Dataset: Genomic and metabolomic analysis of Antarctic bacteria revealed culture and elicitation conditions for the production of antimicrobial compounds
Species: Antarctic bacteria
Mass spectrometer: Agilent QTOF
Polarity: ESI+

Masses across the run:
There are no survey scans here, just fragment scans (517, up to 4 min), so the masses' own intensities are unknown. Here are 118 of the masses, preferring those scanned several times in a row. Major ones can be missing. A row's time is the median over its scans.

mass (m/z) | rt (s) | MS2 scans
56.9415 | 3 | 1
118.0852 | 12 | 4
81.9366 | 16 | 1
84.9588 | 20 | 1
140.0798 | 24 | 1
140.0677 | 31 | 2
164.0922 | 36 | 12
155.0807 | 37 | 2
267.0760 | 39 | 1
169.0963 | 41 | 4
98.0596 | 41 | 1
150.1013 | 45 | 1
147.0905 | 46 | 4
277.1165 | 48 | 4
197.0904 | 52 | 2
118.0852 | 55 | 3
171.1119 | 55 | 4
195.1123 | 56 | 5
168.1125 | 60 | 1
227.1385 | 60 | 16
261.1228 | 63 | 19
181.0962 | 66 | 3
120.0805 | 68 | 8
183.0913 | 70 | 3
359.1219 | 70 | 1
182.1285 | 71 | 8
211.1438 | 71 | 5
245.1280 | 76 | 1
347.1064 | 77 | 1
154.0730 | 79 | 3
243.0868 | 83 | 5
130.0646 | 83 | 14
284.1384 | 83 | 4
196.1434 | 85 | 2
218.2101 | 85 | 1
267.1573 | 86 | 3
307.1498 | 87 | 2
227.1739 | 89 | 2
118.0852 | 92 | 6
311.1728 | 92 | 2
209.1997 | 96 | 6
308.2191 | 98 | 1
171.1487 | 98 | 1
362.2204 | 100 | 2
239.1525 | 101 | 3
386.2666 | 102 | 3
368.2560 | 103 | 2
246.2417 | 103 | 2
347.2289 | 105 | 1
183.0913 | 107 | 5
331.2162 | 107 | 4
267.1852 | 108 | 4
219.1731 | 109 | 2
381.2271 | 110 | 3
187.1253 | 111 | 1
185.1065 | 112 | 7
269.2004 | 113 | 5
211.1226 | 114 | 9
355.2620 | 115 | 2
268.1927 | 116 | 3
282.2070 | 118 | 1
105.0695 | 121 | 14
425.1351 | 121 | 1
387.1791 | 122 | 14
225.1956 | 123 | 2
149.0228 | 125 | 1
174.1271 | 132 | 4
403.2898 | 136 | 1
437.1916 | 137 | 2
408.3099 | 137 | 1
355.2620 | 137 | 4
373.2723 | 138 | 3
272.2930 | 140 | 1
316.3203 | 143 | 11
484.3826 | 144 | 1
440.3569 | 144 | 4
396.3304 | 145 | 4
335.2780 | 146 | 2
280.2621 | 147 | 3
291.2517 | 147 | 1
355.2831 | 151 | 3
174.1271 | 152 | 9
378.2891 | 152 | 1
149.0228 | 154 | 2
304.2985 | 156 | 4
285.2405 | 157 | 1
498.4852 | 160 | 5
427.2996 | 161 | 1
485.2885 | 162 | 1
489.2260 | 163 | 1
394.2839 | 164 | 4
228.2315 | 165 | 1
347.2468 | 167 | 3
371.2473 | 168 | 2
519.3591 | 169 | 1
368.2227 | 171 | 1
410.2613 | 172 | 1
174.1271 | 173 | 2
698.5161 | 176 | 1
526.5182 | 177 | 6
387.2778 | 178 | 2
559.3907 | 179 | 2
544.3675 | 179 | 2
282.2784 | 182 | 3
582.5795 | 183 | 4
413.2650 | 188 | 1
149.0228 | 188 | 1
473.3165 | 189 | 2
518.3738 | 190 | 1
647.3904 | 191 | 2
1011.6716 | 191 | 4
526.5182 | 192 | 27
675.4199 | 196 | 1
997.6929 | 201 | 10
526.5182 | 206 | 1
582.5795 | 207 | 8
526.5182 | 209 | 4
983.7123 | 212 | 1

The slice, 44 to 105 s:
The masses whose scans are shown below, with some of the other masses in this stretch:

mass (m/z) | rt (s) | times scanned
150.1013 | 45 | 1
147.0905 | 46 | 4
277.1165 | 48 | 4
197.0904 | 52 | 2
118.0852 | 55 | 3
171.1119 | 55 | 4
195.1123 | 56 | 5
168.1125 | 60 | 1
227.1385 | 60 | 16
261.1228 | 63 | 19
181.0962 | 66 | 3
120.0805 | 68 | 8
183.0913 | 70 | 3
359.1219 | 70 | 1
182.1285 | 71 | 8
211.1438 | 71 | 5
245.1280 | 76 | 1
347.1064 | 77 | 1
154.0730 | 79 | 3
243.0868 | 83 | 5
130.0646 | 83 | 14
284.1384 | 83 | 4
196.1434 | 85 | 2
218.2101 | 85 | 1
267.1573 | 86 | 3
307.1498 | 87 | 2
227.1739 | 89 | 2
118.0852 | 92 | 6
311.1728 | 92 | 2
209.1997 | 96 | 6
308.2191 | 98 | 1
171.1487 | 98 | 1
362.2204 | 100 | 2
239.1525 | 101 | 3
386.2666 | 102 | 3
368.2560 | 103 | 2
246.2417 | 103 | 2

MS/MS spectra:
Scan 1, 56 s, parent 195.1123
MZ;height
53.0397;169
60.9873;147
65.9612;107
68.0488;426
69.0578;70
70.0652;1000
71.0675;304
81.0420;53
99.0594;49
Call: Likely O=C1C2CCCN2C(=O)C2CCCN12 or a close isomer (C10H14N2O2, [M+H]+).
Annotated peaks: m/z 53.0397 C4H5+; m/z 68.0488 C4H6N+; m/z 70.0652 C4H8N+

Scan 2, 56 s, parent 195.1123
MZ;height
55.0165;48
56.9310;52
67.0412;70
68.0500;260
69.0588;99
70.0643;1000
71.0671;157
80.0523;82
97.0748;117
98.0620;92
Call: Likely O=C1C2CCCN2C(=O)C2CCCN12 or a close isomer (C10H14N2O2, [M+H]+).
Annotated peaks: m/z 55.0165 C3H3O+; m/z 68.0500 C4H6N+; m/z 70.0643 C4H8N+; m/z 97.0748 C5H9N2+ (C5H6O2 lost)

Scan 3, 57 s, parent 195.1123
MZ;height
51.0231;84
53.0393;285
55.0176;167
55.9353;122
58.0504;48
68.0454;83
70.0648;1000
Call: Likely O=C1C2CCCN2C(=O)C2CCCN12 or a close isomer (C10H14N2O2, [M+H]+).
Annotated peaks: m/z 51.0231 C4H3+; m/z 53.0393 C4H5+; m/z 55.0176 C3H3O+; m/z 70.0648 C4H8N+

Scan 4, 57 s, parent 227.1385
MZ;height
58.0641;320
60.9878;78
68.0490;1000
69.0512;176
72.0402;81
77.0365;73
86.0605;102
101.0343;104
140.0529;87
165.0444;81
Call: C11H19N2O3+; most likely C11H18N2O3 as [M+H]+. No structure assigned. Class: Carboxylic acids and derivatives. A better scan would help confirm this.
Structure candidates for C11H18N2O3 [M+H]+, most likely first: cyclo(L-Leu-L-4-Hyp), CC(C)CC1NC(=O)C2CC(O)CN2C1=O 0.07; CC(C)CC1NC(=O)C2C(O)CCN2C1=O 0.03; none of these 0.90
Annotated peaks: m/z 58.0641 C3H8N+; m/z 68.0490 C4H6N+; m/z 86.0605 C4H8NO+; m/z 101.0343 C3H5N2O2+

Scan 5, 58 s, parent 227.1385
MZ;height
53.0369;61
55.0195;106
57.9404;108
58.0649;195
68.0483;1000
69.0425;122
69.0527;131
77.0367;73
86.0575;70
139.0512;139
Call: Tentatively cyclo(L-Leu-L-4-Hyp), CC(C)CC1NC(=O)C2CC(O)CN2C1=O or a related isomer (C11H18N2O3, [M+H]+). Class: Carboxylic acids and derivatives.
Structure candidates for C11H18N2O3 [M+H]+, most likely first: cyclo(L-Leu-L-4-Hyp), CC(C)CC1NC(=O)C2CC(O)CN2C1=O 0.22; CC(C)CC1NC(=O)C2C(O)CCN2C1=O 0.06; CCC(C)C1NC(=O)C2CC(O)CN2C1=O 0.04; CCC(C)C1NC(=O)C2C(O)CCN2C1=O 0.04; none of these 0.64
Annotated peaks: m/z 53.0369 C4H5+; m/z 58.0649 C3H8N+; m/z 68.0483 C4H6N+; m/z 77.0367 C6H5+; m/z 139.0512 C6H7N2O2+ (C5H12O lost)

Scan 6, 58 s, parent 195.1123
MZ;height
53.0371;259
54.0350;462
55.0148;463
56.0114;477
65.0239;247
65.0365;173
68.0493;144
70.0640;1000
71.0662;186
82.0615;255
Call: Tentative composition C10H15N2O2+.
Structure candidates for C10H14N2O2 [M+H]+, most likely first: O=C1C2CCCN2C(=O)C2CCCN12 0.17; 3-(piperidin-1-ylmethylidene)pyrrolidine-2,4-dione, O=C1CNC(=O)C1=CN1CCCCC1 0.06; none of these 0.77
Annotated peaks: m/z 53.0371 C4H5+; m/z 54.0350 C3H4N+; m/z 56.0114 C2H2NO+; m/z 68.0493 C4H6N+; m/z 70.0640 C4H8N+

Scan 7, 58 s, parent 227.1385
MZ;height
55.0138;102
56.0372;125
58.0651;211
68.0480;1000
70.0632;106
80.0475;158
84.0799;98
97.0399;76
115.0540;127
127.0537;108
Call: C11H19N2O3+; most likely C11H18N2O3 as [M+H]+. No structure assigned. Class: Carboxylic acids and derivatives.
Annotated peaks: m/z 58.0651 C3H8N+; m/z 68.0480 C4H6N+; m/z 84.0799 C5H10N+; m/z 97.0399 C4H5N2O+; m/z 115.0540 C9H7+; m/z 127.0537 C10H7+

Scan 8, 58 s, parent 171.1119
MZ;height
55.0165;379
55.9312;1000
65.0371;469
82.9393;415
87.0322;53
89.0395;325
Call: Tentative composition C8H15N2O2+. Much of the strong signal is not assigned to this ion.

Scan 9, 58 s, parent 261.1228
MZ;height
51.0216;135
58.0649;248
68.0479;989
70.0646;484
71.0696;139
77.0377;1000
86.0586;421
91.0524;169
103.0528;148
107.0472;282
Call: Tentatively cyclo(tyrosyl-prolyl), O=C1NC(Cc2ccc(O)cc2)C(=O)N2CCCC12 or a related isomer (C14H16N2O3, [M+H]+). Class: Carboxylic acids and derivatives.
Annotated peaks: m/z 51.0216 C4H3+; m/z 58.0649 C3H8N+; m/z 68.0479 C4H6N+; m/z 70.0646 C4H8N+; m/z 77.0377 C6H5+; m/z 86.0586 C4H8NO+; m/z 91.0524 C7H7+; m/z 103.0528 C8H7+; m/z 107.0472 C7H7O+

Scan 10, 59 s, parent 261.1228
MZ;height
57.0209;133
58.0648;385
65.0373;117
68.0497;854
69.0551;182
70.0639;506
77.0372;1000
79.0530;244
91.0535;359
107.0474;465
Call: Tentatively cyclo(tyrosyl-prolyl), O=C1NC(Cc2ccc(O)cc2)C(=O)N2CCCC12 or a related isomer (C14H16N2O3, [M+H]+). Class: Carboxylic acids and derivatives.
Annotated peaks: m/z 58.0648 C3H8N+; m/z 65.0373 C5H5+; m/z 68.0497 C4H6N+; m/z 70.0639 C4H8N+; m/z 77.0372 C6H5+; m/z 79.0530 C6H7+; m/z 91.0535 C7H7+; m/z 107.0474 C7H7O+

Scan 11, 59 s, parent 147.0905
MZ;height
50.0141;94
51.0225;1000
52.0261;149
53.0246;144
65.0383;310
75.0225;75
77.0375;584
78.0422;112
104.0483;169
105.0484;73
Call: Likely Dimethylbenzimidazole, Cc1cc2nc[nH]c2cc1C (C9H10N2, [M+H]+).
Structure candidates for C9H10N2 [M+H]+, most likely first: Dimethylbenzimidazole, Cc1cc2nc[nH]c2cc1C 0.72; none of these 0.28
Annotated peaks: m/z 51.0225 C4H3+ (C5H8N2 lost); m/z 65.0383 C5H5+ (C4H6N2 lost); m/z 77.0375 C6H5+ phenyl; m/z 104.0483 C7H6N+ (C2H5N lost)

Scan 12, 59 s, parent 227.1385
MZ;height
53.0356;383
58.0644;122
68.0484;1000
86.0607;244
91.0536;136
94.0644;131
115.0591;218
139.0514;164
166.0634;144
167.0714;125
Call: Tentatively cyclo(L-Leu-L-4-Hyp), CC(C)CC1NC(=O)C2CC(O)CN2C1=O or a related isomer (C11H18N2O3, [M+H]+). Class: Carboxylic acids and derivatives. A better scan would help confirm this.
Structure candidates for C11H18N2O3 [M+H]+, most likely first: cyclo(L-Leu-L-4-Hyp), CC(C)CC1NC(=O)C2CC(O)CN2C1=O 0.21; CC(C)CC1NC(=O)C2C(O)CCN2C1=O 0.05; CCC(C)C1NC(=O)C2CC(O)CN2C1=O 0.04; CCC(C)C1NC(=O)C2C(O)CCN2C1=O 0.04; none of these 0.66
Annotated peaks: m/z 58.0644 C3H8N+; m/z 68.0484 C4H6N+; m/z 86.0607 C4H8NO+; m/z 91.0536 C7H7+; m/z 94.0644 C6H8N+; m/z 139.0514 C6H7N2O2+ (C5H12O lost); m/z 167.0714 C9H11O3+ (C2H8N2 lost)

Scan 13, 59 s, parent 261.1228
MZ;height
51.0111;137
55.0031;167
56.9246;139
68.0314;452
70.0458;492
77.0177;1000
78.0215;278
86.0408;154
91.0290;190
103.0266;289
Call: The ion is C14H17N2O3+. A better scan would help confirm this. Much of the strong signal is not assigned to this ion.

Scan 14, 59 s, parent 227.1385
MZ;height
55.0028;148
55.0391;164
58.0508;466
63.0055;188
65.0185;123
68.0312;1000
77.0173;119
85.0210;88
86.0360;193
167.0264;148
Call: The ion is C11H19N2O3+. A better scan would help confirm this. Much of the strong signal is not assigned to this ion.

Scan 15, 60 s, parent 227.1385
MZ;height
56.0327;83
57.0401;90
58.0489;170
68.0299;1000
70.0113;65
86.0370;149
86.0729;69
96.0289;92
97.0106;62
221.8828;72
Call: Tentative composition C11H19N2O3+. A better scan would help confirm this. Much of the strong signal is not assigned to this ion.

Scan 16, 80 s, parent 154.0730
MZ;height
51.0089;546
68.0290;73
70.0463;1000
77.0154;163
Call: Tentative composition C5H8N5O+. Another ion of the same compound would help confirm this. Much of the strong signal is not assigned to this ion.

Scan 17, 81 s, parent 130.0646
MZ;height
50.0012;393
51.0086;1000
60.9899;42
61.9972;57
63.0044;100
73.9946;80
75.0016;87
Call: Likely Quinoline, c1ccc2ncccc2c1 (C9H7N, [M+H]+).
Structure candidates for C9H7N [M+H]+, most likely first: Quinoline, c1ccc2ncccc2c1 0.74; Isoquinoline, c1ccc2cnccc2c1 0.06; none of these 0.20
Annotated peaks: m/z 50.0012 C3N+ (C6H8 lost)

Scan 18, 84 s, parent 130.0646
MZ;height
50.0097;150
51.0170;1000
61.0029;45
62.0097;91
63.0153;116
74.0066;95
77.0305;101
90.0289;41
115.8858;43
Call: Tentative composition C9H8N+. Much of the strong signal is not assigned to this ion.

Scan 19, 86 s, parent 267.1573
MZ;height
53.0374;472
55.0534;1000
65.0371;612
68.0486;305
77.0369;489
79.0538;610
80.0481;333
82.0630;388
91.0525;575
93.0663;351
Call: Tentative composition C15H23O4+.

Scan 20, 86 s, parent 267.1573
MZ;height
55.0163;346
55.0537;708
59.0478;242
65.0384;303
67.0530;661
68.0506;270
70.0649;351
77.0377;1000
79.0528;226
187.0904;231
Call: Formula candidates: C16H19N4+ 0.09. Fragments with one fitting formula: 70.0649 C4H8N+, 68.0506 C4H6N+, 59.0478 C3H7O+, 55.0537 C4H7+, 55.0163 C3H3O+. Often a marker: 70.0649 (proline immonium); isomers are possible.

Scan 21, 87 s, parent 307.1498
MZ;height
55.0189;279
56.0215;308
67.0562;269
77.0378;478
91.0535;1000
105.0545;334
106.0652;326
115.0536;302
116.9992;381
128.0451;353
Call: Fragments with one fitting formula: 106.0652 C7H8N+, 55.0189 C3H3O+.

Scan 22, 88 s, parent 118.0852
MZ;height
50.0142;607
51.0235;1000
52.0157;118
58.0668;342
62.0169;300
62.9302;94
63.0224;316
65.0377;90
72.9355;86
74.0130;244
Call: The ion is C5H12NO2+. A better scan would help confirm this.
Annotated peaks: m/z 51.0235 C4H3+; m/z 65.0377 C5H5+ (2 H2O + NH3 lost)

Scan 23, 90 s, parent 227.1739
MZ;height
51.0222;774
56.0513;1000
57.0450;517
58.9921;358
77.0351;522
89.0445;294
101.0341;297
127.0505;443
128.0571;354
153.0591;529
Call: C12H23N2O2+; most likely C12H22N2O2 as [M+H]+. No structure assigned. A better scan would help confirm this.
Structure candidates for C12H22N2O2 [M+H]+, most likely first: 1-N,2-N-bis(prop-2-enoxy)cyclohexane-1,2-diamine, C=CCONC1CCCCC1NOCC=C 0.31; 1-(2-aminoethylamino)-2-cyclooct-2-yn-1-yloxyethanol, NCCNC(O)COC1C#CCCCCC1 0.03; none of these 0.66
Annotated peaks: m/z 51.0222 C4H3+; m/z 57.0450 C2H5N2+; m/z 101.0341 C3H5N2O2+; m/z 127.0505 C5H7N2O2+

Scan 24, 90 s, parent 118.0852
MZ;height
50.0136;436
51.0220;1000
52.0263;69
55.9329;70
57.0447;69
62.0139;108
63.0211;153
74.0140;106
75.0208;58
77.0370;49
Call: Tentative composition C5H12NO2+.
Annotated peaks: m/z 51.0220 C4H3+

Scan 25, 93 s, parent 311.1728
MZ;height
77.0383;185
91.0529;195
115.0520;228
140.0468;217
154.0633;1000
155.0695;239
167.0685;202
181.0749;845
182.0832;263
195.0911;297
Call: C19H23N2O2+; most likely C19H22N2O2 as [M+H]+. No structure assigned.
Structure candidates for C19H22N2O2 [M+H]+, most likely first: O=C(O)CCCCCCCc1nccc2c1[nH]c1ccccc12 (in silico) 0.08; CC(C)(O)C1CCC(Cc2nccc3c2[nH]c2ccccc23)O1 0.06; n-pentyl beta-carboline-1-propionate, CCCCCOC(=O)CCc1nccc2c1[nH]c1ccccc12 0.06; none of these 0.80
Annotated peaks: m/z 77.0383 C6H5+; m/z 91.0529 C7H7+; m/z 154.0633 C11H8N+; m/z 181.0749 C12H9N2+; m/z 195.0911 C13H11N2+

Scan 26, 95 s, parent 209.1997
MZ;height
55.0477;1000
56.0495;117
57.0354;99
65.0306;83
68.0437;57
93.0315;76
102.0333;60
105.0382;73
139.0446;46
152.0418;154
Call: Tentative composition C13H25N2+. A better scan would help confirm this. Much of the strong signal is not assigned to this ion.

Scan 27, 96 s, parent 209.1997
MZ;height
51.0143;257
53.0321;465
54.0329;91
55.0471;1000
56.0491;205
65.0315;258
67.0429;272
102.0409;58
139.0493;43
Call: Tentative composition C13H25N2+. A better scan would help confirm this. Much of the strong signal is not assigned to this ion.

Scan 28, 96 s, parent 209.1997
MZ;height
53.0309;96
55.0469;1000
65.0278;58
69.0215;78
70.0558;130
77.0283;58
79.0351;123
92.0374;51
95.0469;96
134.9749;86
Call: Tentative composition C13H25N2+. A better scan would help confirm this. Much of the strong signal is not assigned to this ion.

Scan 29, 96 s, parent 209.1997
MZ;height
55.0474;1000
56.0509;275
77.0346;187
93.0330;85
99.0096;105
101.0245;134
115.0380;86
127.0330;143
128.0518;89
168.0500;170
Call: The ion is C13H25N2+. A better scan would help confirm this. Much of the strong signal is not assigned to this ion.

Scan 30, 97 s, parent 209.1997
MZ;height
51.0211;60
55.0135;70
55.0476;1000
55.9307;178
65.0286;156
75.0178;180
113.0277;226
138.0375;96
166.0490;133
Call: Tentative composition C13H25N2+. A better scan would help confirm this. Much of the strong signal is not assigned to this ion.

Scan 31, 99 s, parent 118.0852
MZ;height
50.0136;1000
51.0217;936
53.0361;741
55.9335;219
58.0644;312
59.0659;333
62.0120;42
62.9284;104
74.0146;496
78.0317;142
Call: Tentative composition C5H12NO2+. A better scan would help confirm this.
Annotated peaks: m/z 51.0217 C4H3+; m/z 58.0644 C3H8N+ (C2H4O2 lost)

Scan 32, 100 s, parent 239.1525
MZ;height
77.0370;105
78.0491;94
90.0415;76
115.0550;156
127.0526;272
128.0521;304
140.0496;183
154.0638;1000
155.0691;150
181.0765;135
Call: Tentative composition C16H19N2+.
Annotated peaks: m/z 77.0370 C6H5+; m/z 115.0550 C9H7+; m/z 127.0526 C10H7+; m/z 140.0496 C10H6N+ (C6H13N lost); m/z 154.0638 C11H8N+ (C5H11N lost); m/z 181.0765 C12H9N2+ (C4H10 lost)

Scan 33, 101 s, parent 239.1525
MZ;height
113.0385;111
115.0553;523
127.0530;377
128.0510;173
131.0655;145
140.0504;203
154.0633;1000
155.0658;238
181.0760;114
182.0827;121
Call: Tentative composition C16H19N2+.
Annotated peaks: m/z 113.0385 C9H5+; m/z 115.0553 C9H7+; m/z 127.0530 C10H7+; m/z 140.0504 C10H6N+ (C6H13N lost); m/z 154.0633 C11H8N+ (C5H11N lost); m/z 181.0760 C12H9N2+ (C4H10 lost)

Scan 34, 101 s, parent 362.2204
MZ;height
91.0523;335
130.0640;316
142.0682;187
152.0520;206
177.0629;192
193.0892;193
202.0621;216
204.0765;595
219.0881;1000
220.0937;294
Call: Not annotated.

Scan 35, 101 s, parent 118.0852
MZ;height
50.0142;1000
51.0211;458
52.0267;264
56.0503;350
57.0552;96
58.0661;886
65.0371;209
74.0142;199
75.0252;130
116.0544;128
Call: Tentative composition C5H12NO2+.
Annotated peaks: m/z 51.0211 C4H3+; m/z 56.0503 C3H6N+ (C2H6O2 lost); m/z 58.0661 C3H8N+ (C2H4O2 lost); m/z 65.0371 C5H5+ (2 H2O + NH3 lost)

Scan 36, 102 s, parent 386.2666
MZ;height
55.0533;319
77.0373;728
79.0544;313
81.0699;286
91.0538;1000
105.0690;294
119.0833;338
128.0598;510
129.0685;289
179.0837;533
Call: Tentative composition C24H36NO3+. Another ion of the same compound would help confirm this.
Annotated peaks: m/z 55.0533 C4H7+; m/z 77.0373 C6H5+; m/z 79.0544 C6H7+; m/z 81.0699 C6H9+; m/z 91.0538 C7H7+; m/z 105.0690 C8H9+; m/z 129.0685 C10H9+; m/z 179.0837 C14H11+

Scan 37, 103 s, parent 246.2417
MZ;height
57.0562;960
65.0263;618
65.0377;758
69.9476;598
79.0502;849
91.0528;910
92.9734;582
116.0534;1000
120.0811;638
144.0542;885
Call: Tentative composition C14H32NO2+. A better scan would help confirm this. Much of the strong signal is not assigned to this ion.

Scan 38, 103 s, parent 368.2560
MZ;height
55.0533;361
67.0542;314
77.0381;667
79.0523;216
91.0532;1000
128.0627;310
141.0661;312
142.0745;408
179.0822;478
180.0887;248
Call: Tentative composition C24H34NO2+. Another ion of the same compound would help confirm this.
Annotated peaks: m/z 55.0533 C4H7+; m/z 67.0542 C5H7+; m/z 77.0381 C6H5+; m/z 91.0532 C7H7+

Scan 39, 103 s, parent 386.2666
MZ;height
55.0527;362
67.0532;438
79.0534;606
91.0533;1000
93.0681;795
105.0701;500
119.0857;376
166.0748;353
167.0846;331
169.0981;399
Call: Tentative composition C24H36NO3+.
Annotated peaks: m/z 55.0527 C4H7+; m/z 67.0532 C5H7+; m/z 79.0534 C6H7+; m/z 91.0533 C7H7+; m/z 93.0681 C7H9+; m/z 105.0701 C8H9+; m/z 119.0857 C9H11+; m/z 167.0846 C13H11+

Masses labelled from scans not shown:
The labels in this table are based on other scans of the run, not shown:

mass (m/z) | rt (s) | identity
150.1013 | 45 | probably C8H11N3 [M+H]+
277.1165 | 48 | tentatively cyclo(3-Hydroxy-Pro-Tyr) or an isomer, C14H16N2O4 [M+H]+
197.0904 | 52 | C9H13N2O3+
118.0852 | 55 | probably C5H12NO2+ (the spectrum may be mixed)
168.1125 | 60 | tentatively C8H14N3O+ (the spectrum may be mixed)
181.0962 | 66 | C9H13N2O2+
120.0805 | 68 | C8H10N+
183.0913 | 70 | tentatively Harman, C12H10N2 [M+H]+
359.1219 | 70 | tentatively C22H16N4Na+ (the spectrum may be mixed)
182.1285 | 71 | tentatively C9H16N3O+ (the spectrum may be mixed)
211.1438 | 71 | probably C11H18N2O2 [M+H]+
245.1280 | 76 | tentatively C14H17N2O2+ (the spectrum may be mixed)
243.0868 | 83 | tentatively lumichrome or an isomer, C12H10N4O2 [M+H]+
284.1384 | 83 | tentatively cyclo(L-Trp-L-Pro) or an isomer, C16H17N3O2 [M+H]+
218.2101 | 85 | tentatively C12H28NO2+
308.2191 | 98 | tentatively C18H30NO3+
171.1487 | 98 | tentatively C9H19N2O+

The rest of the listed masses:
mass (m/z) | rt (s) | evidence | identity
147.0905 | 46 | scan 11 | likely Dimethylbenzimidazole, C9H10N2 [M+H]+
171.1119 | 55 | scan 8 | tentatively C8H15N2O2+ (the spectrum may be mixed)
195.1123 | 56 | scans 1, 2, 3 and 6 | likely O=C1C2CCCN2C(=O)C2CCCN12 or an isomer, C10H14N2O2 [M+H]+
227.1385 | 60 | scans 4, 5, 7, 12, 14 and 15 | tentatively cyclo(L-Leu-L-4-Hyp) or an isomer, C11H18N2O3 [M+H]+
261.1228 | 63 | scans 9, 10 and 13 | tentatively cyclo(tyrosyl-prolyl) or an isomer, C14H16N2O3 [M+H]+
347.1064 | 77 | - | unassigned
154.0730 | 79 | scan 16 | tentatively C5H8N5O+ (the spectrum may be mixed)
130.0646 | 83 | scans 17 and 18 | likely Quinoline, C9H7N [M+H]+
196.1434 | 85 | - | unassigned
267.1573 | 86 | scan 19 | tentatively C15H23O4+
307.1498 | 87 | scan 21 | unassigned
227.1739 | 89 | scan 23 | probably C12H22N2O2 [M+H]+
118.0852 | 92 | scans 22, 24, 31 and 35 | probably C5H12NO2+
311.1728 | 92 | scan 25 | probably C19H22N2O2 [M+H]+
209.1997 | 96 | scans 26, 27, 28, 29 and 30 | tentatively C13H25N2+ (the spectrum may be mixed)
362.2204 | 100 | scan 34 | unassigned
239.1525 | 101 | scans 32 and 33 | tentatively C16H19N2+
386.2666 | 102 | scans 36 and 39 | tentatively C24H36NO3+
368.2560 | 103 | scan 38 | tentatively C24H34NO2+
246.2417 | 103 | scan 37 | tentatively C14H32NO2+ (the spectrum may be mixed)